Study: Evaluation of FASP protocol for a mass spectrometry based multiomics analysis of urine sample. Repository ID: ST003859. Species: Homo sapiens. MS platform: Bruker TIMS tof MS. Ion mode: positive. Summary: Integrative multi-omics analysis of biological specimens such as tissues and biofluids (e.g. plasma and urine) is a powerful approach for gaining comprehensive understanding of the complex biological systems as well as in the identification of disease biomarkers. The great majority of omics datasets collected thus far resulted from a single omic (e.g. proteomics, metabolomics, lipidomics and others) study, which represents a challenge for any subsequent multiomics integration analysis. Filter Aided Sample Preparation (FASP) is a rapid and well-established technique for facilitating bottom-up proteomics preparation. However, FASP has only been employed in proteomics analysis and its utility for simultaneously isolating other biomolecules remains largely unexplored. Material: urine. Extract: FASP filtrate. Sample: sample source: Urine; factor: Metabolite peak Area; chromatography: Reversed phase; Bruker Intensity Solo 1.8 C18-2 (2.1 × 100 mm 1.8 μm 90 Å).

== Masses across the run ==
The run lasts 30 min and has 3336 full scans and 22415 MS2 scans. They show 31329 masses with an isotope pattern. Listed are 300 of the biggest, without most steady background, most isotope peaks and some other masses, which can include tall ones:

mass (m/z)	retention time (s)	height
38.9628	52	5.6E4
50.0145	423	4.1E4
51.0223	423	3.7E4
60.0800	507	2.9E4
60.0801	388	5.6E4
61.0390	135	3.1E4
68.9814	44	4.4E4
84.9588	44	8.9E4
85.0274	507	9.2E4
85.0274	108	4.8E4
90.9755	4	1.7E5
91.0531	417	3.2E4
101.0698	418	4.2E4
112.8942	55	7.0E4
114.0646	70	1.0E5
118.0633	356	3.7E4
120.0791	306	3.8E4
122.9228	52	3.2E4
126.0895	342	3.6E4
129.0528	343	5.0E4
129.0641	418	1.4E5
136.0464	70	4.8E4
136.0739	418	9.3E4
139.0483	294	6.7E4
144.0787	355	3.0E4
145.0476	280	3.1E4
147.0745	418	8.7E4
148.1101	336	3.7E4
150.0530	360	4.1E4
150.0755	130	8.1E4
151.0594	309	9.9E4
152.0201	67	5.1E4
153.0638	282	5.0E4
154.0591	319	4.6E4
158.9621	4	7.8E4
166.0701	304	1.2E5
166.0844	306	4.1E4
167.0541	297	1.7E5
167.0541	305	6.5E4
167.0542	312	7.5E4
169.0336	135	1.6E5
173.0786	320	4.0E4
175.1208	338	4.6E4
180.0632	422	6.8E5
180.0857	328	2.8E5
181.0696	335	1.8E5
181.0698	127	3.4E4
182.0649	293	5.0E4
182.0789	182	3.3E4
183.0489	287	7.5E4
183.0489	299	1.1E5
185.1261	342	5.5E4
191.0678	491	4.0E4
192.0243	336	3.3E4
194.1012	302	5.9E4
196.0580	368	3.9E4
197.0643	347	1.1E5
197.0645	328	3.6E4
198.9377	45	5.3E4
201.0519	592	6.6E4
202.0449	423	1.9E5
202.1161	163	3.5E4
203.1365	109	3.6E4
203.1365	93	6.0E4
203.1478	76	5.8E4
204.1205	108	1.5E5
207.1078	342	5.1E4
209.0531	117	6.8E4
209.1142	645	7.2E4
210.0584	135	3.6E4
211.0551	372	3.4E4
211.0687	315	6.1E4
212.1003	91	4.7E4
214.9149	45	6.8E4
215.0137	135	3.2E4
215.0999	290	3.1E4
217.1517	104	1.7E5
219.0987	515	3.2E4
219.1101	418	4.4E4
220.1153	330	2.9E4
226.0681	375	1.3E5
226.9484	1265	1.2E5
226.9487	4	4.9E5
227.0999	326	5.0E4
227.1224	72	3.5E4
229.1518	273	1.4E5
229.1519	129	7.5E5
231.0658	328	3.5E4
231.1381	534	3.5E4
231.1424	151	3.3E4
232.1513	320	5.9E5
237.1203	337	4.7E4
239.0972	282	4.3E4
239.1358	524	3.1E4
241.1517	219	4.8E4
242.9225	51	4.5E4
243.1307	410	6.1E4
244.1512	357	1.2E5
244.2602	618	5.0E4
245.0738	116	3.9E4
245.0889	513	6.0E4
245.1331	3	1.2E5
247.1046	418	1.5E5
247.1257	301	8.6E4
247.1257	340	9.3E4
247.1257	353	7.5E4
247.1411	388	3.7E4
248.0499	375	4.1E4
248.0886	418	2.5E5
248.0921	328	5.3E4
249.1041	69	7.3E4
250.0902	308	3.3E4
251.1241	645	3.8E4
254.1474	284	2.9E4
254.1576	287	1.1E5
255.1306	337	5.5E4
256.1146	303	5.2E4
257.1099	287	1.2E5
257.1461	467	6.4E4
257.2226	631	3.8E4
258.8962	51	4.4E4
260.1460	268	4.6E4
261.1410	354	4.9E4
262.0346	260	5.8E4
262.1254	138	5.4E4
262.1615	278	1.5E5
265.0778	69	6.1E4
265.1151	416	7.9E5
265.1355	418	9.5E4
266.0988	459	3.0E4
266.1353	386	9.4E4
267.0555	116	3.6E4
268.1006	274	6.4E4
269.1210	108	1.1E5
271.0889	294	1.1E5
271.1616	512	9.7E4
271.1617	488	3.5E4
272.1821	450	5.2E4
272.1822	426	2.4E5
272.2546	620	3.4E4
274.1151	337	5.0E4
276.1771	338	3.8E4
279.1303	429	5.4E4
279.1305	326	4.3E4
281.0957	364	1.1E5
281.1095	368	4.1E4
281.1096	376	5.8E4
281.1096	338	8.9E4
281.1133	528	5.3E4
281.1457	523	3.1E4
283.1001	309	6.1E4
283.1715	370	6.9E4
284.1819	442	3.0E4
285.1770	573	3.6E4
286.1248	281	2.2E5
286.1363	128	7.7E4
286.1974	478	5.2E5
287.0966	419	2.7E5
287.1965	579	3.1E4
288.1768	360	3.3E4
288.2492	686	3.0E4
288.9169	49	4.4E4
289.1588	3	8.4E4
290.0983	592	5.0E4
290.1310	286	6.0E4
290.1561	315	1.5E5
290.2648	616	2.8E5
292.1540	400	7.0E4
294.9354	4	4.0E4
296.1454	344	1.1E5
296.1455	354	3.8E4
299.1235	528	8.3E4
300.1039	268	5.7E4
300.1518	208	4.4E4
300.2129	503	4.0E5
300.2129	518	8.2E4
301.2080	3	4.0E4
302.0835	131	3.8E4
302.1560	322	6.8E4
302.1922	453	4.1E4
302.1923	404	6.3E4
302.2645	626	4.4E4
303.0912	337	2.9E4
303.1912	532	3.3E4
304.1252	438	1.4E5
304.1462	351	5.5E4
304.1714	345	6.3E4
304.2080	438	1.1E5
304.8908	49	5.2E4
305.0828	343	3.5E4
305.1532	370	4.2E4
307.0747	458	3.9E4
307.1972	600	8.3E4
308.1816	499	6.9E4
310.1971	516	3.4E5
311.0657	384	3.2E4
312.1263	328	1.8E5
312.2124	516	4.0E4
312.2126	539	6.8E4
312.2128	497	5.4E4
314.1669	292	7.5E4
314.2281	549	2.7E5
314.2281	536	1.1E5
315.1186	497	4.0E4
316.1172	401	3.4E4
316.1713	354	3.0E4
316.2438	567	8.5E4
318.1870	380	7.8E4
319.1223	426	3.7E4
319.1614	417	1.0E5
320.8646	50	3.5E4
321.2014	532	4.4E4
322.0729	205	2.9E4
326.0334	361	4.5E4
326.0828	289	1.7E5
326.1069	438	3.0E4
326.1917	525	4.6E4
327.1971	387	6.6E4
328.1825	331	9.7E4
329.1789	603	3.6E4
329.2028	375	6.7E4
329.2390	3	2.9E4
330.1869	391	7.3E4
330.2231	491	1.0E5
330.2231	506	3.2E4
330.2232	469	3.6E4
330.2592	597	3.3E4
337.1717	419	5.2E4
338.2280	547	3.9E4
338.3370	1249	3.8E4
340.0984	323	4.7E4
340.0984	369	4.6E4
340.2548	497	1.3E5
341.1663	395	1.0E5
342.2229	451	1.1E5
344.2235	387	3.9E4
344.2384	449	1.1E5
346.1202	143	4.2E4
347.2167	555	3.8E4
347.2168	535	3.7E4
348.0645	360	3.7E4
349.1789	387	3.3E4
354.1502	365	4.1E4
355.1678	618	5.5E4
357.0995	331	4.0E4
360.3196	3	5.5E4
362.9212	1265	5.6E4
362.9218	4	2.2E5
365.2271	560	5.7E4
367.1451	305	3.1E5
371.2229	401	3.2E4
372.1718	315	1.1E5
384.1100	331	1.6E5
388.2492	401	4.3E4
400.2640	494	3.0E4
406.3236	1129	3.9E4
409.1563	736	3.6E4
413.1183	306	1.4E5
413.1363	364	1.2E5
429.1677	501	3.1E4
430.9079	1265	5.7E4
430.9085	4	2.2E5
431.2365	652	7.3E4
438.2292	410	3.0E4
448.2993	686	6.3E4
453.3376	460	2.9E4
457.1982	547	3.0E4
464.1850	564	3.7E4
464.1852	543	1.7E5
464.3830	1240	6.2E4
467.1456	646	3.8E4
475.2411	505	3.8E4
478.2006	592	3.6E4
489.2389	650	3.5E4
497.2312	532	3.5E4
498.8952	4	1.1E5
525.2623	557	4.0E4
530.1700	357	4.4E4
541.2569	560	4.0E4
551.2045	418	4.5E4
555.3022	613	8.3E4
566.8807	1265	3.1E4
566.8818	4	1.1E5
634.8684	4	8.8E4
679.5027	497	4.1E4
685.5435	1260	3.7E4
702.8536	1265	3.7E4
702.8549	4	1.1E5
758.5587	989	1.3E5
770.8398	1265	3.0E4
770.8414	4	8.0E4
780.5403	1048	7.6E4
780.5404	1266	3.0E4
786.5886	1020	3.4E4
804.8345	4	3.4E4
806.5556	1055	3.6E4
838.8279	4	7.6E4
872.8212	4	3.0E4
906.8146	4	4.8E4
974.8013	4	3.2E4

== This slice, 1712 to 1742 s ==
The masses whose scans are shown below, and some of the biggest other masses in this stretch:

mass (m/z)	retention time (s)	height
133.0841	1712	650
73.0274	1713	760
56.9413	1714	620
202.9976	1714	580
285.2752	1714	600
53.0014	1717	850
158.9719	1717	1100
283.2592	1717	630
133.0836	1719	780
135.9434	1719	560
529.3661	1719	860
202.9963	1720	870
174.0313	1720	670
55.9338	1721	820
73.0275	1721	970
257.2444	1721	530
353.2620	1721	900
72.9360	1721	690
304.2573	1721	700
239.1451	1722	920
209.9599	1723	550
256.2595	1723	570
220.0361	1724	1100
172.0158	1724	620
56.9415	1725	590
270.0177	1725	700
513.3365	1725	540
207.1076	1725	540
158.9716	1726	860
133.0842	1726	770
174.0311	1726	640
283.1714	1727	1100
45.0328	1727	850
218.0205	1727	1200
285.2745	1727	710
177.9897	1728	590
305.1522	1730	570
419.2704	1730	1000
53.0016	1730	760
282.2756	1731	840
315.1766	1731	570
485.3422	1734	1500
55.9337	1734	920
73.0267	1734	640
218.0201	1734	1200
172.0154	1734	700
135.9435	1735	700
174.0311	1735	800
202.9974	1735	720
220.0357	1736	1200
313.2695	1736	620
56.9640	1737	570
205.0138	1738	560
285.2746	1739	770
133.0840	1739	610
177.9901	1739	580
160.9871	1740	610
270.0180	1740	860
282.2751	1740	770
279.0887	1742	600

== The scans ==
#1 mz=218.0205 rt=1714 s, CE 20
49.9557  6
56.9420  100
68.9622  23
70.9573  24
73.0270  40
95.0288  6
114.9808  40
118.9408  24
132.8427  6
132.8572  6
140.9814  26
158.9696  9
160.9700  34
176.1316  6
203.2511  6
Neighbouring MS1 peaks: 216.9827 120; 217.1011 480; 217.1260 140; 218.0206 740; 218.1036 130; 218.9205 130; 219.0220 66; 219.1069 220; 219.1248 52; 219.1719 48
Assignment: Reads as inorganic or metal-containing ion.

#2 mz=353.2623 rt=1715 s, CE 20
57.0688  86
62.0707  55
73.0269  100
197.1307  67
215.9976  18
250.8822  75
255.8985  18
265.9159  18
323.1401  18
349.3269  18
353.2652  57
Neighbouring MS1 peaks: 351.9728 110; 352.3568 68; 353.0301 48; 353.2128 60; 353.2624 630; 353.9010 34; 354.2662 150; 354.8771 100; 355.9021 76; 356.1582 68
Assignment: Fragments with one fitting formula: 73.0269 C3H5O2+, 57.0688 C4H9+.

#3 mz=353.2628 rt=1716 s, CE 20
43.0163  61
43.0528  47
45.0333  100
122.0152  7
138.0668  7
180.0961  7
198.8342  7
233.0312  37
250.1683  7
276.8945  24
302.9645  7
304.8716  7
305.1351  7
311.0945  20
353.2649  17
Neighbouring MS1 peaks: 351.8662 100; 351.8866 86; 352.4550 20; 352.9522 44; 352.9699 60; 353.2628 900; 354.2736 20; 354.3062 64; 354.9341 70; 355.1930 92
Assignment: Formula candidates: C21H37O4+, score 0.16. Fragments with one fitting formula: 45.0333 C2H5O+, 43.0528 C3H7+, 43.0163 C2H3O+.

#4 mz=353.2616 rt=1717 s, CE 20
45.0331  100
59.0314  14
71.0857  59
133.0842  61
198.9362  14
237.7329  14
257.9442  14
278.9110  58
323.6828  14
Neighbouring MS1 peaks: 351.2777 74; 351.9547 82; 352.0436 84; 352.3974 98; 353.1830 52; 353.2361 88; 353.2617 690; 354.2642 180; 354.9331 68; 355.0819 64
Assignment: Fragments with one fitting formula: 71.0857 C5H11+, 45.0331 C2H5O+.

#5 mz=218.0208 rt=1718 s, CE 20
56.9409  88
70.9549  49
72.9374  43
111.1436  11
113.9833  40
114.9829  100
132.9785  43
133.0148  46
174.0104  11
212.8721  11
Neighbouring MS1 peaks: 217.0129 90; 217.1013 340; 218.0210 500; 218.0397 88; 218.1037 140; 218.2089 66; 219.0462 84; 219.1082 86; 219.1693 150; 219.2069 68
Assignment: Reads as inorganic or metal-containing ion.

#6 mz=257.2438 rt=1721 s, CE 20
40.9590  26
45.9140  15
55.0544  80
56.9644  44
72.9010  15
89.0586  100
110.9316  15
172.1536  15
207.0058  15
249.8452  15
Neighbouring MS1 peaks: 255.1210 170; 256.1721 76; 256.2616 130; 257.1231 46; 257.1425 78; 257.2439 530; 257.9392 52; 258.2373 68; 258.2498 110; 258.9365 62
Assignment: Fragments with one fitting formula: 89.0586 C4H9O2+, 55.0544 C4H7+. Commonly read as 89.0586 (polyethylene glycol unit), though other structures fit.

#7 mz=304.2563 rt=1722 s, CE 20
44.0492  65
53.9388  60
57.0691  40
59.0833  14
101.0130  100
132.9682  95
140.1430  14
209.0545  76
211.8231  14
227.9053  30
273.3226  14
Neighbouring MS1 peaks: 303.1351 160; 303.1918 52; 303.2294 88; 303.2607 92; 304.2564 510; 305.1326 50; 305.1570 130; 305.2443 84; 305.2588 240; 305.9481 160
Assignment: Fragments with one fitting formula: 140.1430 C9H18N+, 59.0833 C4H11+, 57.0691 C4H9+, 44.0492 C2H6N+.

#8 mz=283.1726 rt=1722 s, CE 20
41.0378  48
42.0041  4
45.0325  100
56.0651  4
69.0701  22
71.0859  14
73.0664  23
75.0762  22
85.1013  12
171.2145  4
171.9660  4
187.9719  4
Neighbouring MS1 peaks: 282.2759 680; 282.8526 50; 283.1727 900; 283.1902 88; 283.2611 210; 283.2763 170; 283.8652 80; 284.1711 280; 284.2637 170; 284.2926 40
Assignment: Tentative composition C12H27O7+. A better scan would help confirm this.

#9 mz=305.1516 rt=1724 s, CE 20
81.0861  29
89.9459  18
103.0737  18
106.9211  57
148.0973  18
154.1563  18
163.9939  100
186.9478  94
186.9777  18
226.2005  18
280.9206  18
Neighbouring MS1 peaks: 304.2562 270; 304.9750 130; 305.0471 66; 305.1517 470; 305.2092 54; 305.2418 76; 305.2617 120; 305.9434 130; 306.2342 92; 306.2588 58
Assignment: Tentative composition C12H26NaO7+. This ion alone may not settle the call. Some main peaks are unassigned, so the spectrum may be mixed. The spectrum may be mixed.

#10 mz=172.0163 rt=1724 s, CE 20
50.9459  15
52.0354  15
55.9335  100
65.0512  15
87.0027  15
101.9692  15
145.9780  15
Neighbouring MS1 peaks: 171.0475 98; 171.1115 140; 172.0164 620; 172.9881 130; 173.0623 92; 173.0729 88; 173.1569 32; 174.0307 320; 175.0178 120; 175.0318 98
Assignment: Reads as inorganic or metal-containing ion.

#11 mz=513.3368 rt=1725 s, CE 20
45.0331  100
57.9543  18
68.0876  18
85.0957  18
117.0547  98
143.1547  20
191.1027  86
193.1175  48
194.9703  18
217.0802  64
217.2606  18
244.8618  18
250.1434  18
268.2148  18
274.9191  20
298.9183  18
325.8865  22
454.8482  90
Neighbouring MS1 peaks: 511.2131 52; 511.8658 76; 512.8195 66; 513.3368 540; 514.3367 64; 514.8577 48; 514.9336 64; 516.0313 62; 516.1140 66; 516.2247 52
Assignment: Fragments with one fitting formula: 143.1547 C8H19N2+, 45.0331 C2H5O+.

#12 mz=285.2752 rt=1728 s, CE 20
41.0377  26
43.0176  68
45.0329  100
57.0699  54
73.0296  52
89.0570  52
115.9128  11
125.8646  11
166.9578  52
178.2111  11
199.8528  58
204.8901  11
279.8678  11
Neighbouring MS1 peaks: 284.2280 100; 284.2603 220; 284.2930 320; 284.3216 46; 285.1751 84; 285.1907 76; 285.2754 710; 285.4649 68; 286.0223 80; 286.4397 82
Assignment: Tentative composition C18H37O2+. A better scan would help confirm this.
Possible structures for C18H36O2 [M+H]+ (probability):
- stearic acid, CCCCCCCCCCCCCCCCCC(=O)O: 26%
- octyl decanoate, CCCCCCCCCC(=O)OCCCCCCCC: 4%
- Hexyl laurate, CCCCCCCCCCCC(=O)OCCCCCC: 4%
- something else: 66%

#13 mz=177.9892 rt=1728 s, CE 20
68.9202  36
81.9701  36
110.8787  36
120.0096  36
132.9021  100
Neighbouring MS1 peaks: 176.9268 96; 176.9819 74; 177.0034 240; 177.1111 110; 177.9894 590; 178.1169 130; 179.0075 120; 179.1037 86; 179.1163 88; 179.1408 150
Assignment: Reads as inorganic or metal-containing ion.

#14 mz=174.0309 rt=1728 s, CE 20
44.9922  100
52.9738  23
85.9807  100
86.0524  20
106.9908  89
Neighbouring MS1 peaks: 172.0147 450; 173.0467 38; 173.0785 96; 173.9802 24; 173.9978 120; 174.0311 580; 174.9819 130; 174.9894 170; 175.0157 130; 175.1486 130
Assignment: Tentative composition C5H8N3O2S+.

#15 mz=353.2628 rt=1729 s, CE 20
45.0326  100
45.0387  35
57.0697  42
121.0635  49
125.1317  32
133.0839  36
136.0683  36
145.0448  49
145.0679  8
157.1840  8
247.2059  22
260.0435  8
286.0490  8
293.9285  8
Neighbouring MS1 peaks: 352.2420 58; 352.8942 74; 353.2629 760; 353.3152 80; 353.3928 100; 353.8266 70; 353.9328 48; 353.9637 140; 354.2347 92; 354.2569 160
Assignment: Tentative composition C19H38NaO4+. This ion alone may not settle the call.

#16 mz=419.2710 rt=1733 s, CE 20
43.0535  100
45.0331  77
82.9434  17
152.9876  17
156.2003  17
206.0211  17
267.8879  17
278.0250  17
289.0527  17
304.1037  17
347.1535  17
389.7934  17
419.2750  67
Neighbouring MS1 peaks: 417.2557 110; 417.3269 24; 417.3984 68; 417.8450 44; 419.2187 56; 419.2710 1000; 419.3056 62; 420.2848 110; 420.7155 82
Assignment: Fragments with one fitting formula: 45.0331 C2H5O+, 43.0535 C3H7+.

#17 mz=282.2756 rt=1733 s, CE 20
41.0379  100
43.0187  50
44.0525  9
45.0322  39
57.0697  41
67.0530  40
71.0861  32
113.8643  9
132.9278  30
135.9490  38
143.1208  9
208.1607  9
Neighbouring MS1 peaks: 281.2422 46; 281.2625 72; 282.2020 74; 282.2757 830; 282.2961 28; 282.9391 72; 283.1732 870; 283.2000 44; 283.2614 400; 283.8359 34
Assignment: Tentative composition C18H36NO+. A better scan would help confirm this.

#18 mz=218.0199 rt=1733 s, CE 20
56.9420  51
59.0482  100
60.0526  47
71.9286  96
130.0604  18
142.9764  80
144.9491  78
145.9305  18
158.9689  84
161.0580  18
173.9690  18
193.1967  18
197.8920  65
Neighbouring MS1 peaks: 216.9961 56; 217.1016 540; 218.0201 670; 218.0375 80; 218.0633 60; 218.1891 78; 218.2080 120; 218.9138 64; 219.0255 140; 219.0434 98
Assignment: Reads as inorganic or metal-containing ion.

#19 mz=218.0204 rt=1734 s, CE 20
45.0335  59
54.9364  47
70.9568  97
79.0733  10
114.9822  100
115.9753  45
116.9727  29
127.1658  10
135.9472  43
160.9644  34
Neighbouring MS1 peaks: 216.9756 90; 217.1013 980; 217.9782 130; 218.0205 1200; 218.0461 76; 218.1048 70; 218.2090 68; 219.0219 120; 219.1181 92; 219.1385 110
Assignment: Reads as inorganic or metal-containing ion.

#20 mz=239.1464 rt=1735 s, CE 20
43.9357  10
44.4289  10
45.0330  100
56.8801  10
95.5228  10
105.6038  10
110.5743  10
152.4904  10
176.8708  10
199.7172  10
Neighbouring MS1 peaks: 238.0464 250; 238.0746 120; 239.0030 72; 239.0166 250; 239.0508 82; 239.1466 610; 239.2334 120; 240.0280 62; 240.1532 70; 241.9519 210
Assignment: C10H23O6+; most likely C10H22O6 as [M+H]+. No structure assigned. A better scan would help confirm this.
Possible structures for C10H22O6 [M+H]+ (probability):
- pentaethylene glycol, OCCOCCOCCOCCOCCO: 27%
- something else: 73%

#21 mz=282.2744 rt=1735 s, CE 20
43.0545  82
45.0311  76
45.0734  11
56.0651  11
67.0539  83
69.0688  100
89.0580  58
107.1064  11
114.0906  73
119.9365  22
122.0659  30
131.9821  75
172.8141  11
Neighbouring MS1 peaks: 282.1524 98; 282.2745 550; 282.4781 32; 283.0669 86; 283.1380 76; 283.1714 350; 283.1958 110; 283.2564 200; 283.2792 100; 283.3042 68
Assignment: Tentative composition C18H36NO+. A better scan would help confirm this.

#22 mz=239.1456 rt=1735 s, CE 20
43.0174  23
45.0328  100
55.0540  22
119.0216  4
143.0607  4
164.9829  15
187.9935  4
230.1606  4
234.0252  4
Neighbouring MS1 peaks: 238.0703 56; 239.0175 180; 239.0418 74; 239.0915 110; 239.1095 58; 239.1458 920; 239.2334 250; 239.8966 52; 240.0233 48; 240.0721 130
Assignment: C10H23O6+; most likely C10H22O6 as [M+H]+. No structure assigned. A better scan would help confirm this.
Possible structures for C10H22O6 [M+H]+ (probability):
- pentaethylene glycol, OCCOCCOCCOCCOCCO: 42%
- something else: 58%

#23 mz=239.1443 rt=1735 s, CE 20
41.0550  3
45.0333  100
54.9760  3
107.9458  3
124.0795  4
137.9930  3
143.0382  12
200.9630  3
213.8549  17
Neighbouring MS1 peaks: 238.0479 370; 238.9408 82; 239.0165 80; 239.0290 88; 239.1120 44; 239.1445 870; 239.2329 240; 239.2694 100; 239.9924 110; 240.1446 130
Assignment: C10H23O6+; most likely C10H22O6 as [M+H]+. No structure assigned. A better scan would help confirm this.
Possible structures for C10H22O6 [M+H]+ (probability):
- pentaethylene glycol, OCCOCCOCCOCCOCCO: 25%
- something else: 75%

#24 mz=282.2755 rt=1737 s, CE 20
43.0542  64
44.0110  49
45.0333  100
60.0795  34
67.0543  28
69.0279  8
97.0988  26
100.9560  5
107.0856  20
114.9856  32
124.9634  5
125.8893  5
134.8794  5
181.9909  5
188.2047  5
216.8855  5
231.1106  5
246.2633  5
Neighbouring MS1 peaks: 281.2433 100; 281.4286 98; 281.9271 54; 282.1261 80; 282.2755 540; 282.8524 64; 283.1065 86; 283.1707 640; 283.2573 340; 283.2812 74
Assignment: Tentative composition C18H36NO+. A better scan would help confirm this.

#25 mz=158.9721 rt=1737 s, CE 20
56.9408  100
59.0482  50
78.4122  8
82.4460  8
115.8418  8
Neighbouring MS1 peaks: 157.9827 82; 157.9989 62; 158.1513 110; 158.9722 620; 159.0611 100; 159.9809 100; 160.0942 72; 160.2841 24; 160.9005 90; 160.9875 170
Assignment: Reads as inorganic or metal-containing ion. A better scan would help confirm this.

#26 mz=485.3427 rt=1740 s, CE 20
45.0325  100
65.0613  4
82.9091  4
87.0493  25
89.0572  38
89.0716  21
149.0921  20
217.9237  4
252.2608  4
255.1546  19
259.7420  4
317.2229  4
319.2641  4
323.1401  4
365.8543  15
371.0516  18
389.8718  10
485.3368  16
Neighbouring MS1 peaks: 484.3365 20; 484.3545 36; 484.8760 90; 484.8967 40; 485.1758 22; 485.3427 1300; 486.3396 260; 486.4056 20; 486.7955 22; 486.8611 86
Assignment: Fragments with one fitting formula: 89.0716 C3H9N2O+, 45.0325 C2H5O+.

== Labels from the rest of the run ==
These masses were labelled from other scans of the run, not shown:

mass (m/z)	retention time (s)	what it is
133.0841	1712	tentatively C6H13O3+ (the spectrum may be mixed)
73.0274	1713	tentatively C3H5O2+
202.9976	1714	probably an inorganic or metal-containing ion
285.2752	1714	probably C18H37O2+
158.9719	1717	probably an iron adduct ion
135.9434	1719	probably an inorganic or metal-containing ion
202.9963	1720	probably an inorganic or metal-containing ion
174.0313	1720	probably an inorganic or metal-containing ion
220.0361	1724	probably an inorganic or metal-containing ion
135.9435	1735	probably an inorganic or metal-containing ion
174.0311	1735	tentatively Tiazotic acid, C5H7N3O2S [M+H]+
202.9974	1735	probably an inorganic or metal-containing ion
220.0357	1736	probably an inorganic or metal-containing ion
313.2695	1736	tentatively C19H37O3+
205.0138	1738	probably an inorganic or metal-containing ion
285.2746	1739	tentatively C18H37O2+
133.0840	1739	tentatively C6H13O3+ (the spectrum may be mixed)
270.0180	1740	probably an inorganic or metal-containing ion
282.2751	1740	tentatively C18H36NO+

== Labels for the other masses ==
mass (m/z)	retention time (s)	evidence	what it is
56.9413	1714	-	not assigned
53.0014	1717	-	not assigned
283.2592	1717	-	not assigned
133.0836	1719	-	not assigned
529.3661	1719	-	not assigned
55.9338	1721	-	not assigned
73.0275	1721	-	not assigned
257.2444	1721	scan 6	not assigned
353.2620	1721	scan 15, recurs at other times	tentatively C19H38NaO4+ (perhaps background, or a peak's tail)
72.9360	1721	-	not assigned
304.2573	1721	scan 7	not assigned
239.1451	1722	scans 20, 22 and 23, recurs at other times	probably C10H22O6 [M+H]+ (perhaps background, or a peak's tail)
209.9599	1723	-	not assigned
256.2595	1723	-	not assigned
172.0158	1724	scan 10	probably an inorganic or metal-containing ion
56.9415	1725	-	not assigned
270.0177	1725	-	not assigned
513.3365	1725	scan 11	not assigned
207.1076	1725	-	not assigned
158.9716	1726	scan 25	probably an inorganic or metal-containing ion
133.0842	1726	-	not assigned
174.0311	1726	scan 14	tentatively C5H8N3O2S+
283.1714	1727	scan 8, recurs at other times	tentatively C12H27O7+ (perhaps background, or a peak's tail)
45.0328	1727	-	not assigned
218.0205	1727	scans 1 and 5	probably an inorganic or metal-containing ion
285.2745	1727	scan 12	tentatively C18H37O2+
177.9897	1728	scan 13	probably an inorganic or metal-containing ion
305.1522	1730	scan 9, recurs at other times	tentatively C12H26NaO7+ (the spectrum may be mixed) (perhaps background, or a peak's tail)
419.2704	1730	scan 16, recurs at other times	not assigned (perhaps background, or a peak's tail)
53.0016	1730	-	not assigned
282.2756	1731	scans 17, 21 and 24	tentatively C18H36NO+
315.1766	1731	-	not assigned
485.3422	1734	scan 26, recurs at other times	not assigned (perhaps background, or a peak's tail)
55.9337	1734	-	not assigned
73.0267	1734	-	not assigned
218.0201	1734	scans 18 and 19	probably an inorganic or metal-containing ion
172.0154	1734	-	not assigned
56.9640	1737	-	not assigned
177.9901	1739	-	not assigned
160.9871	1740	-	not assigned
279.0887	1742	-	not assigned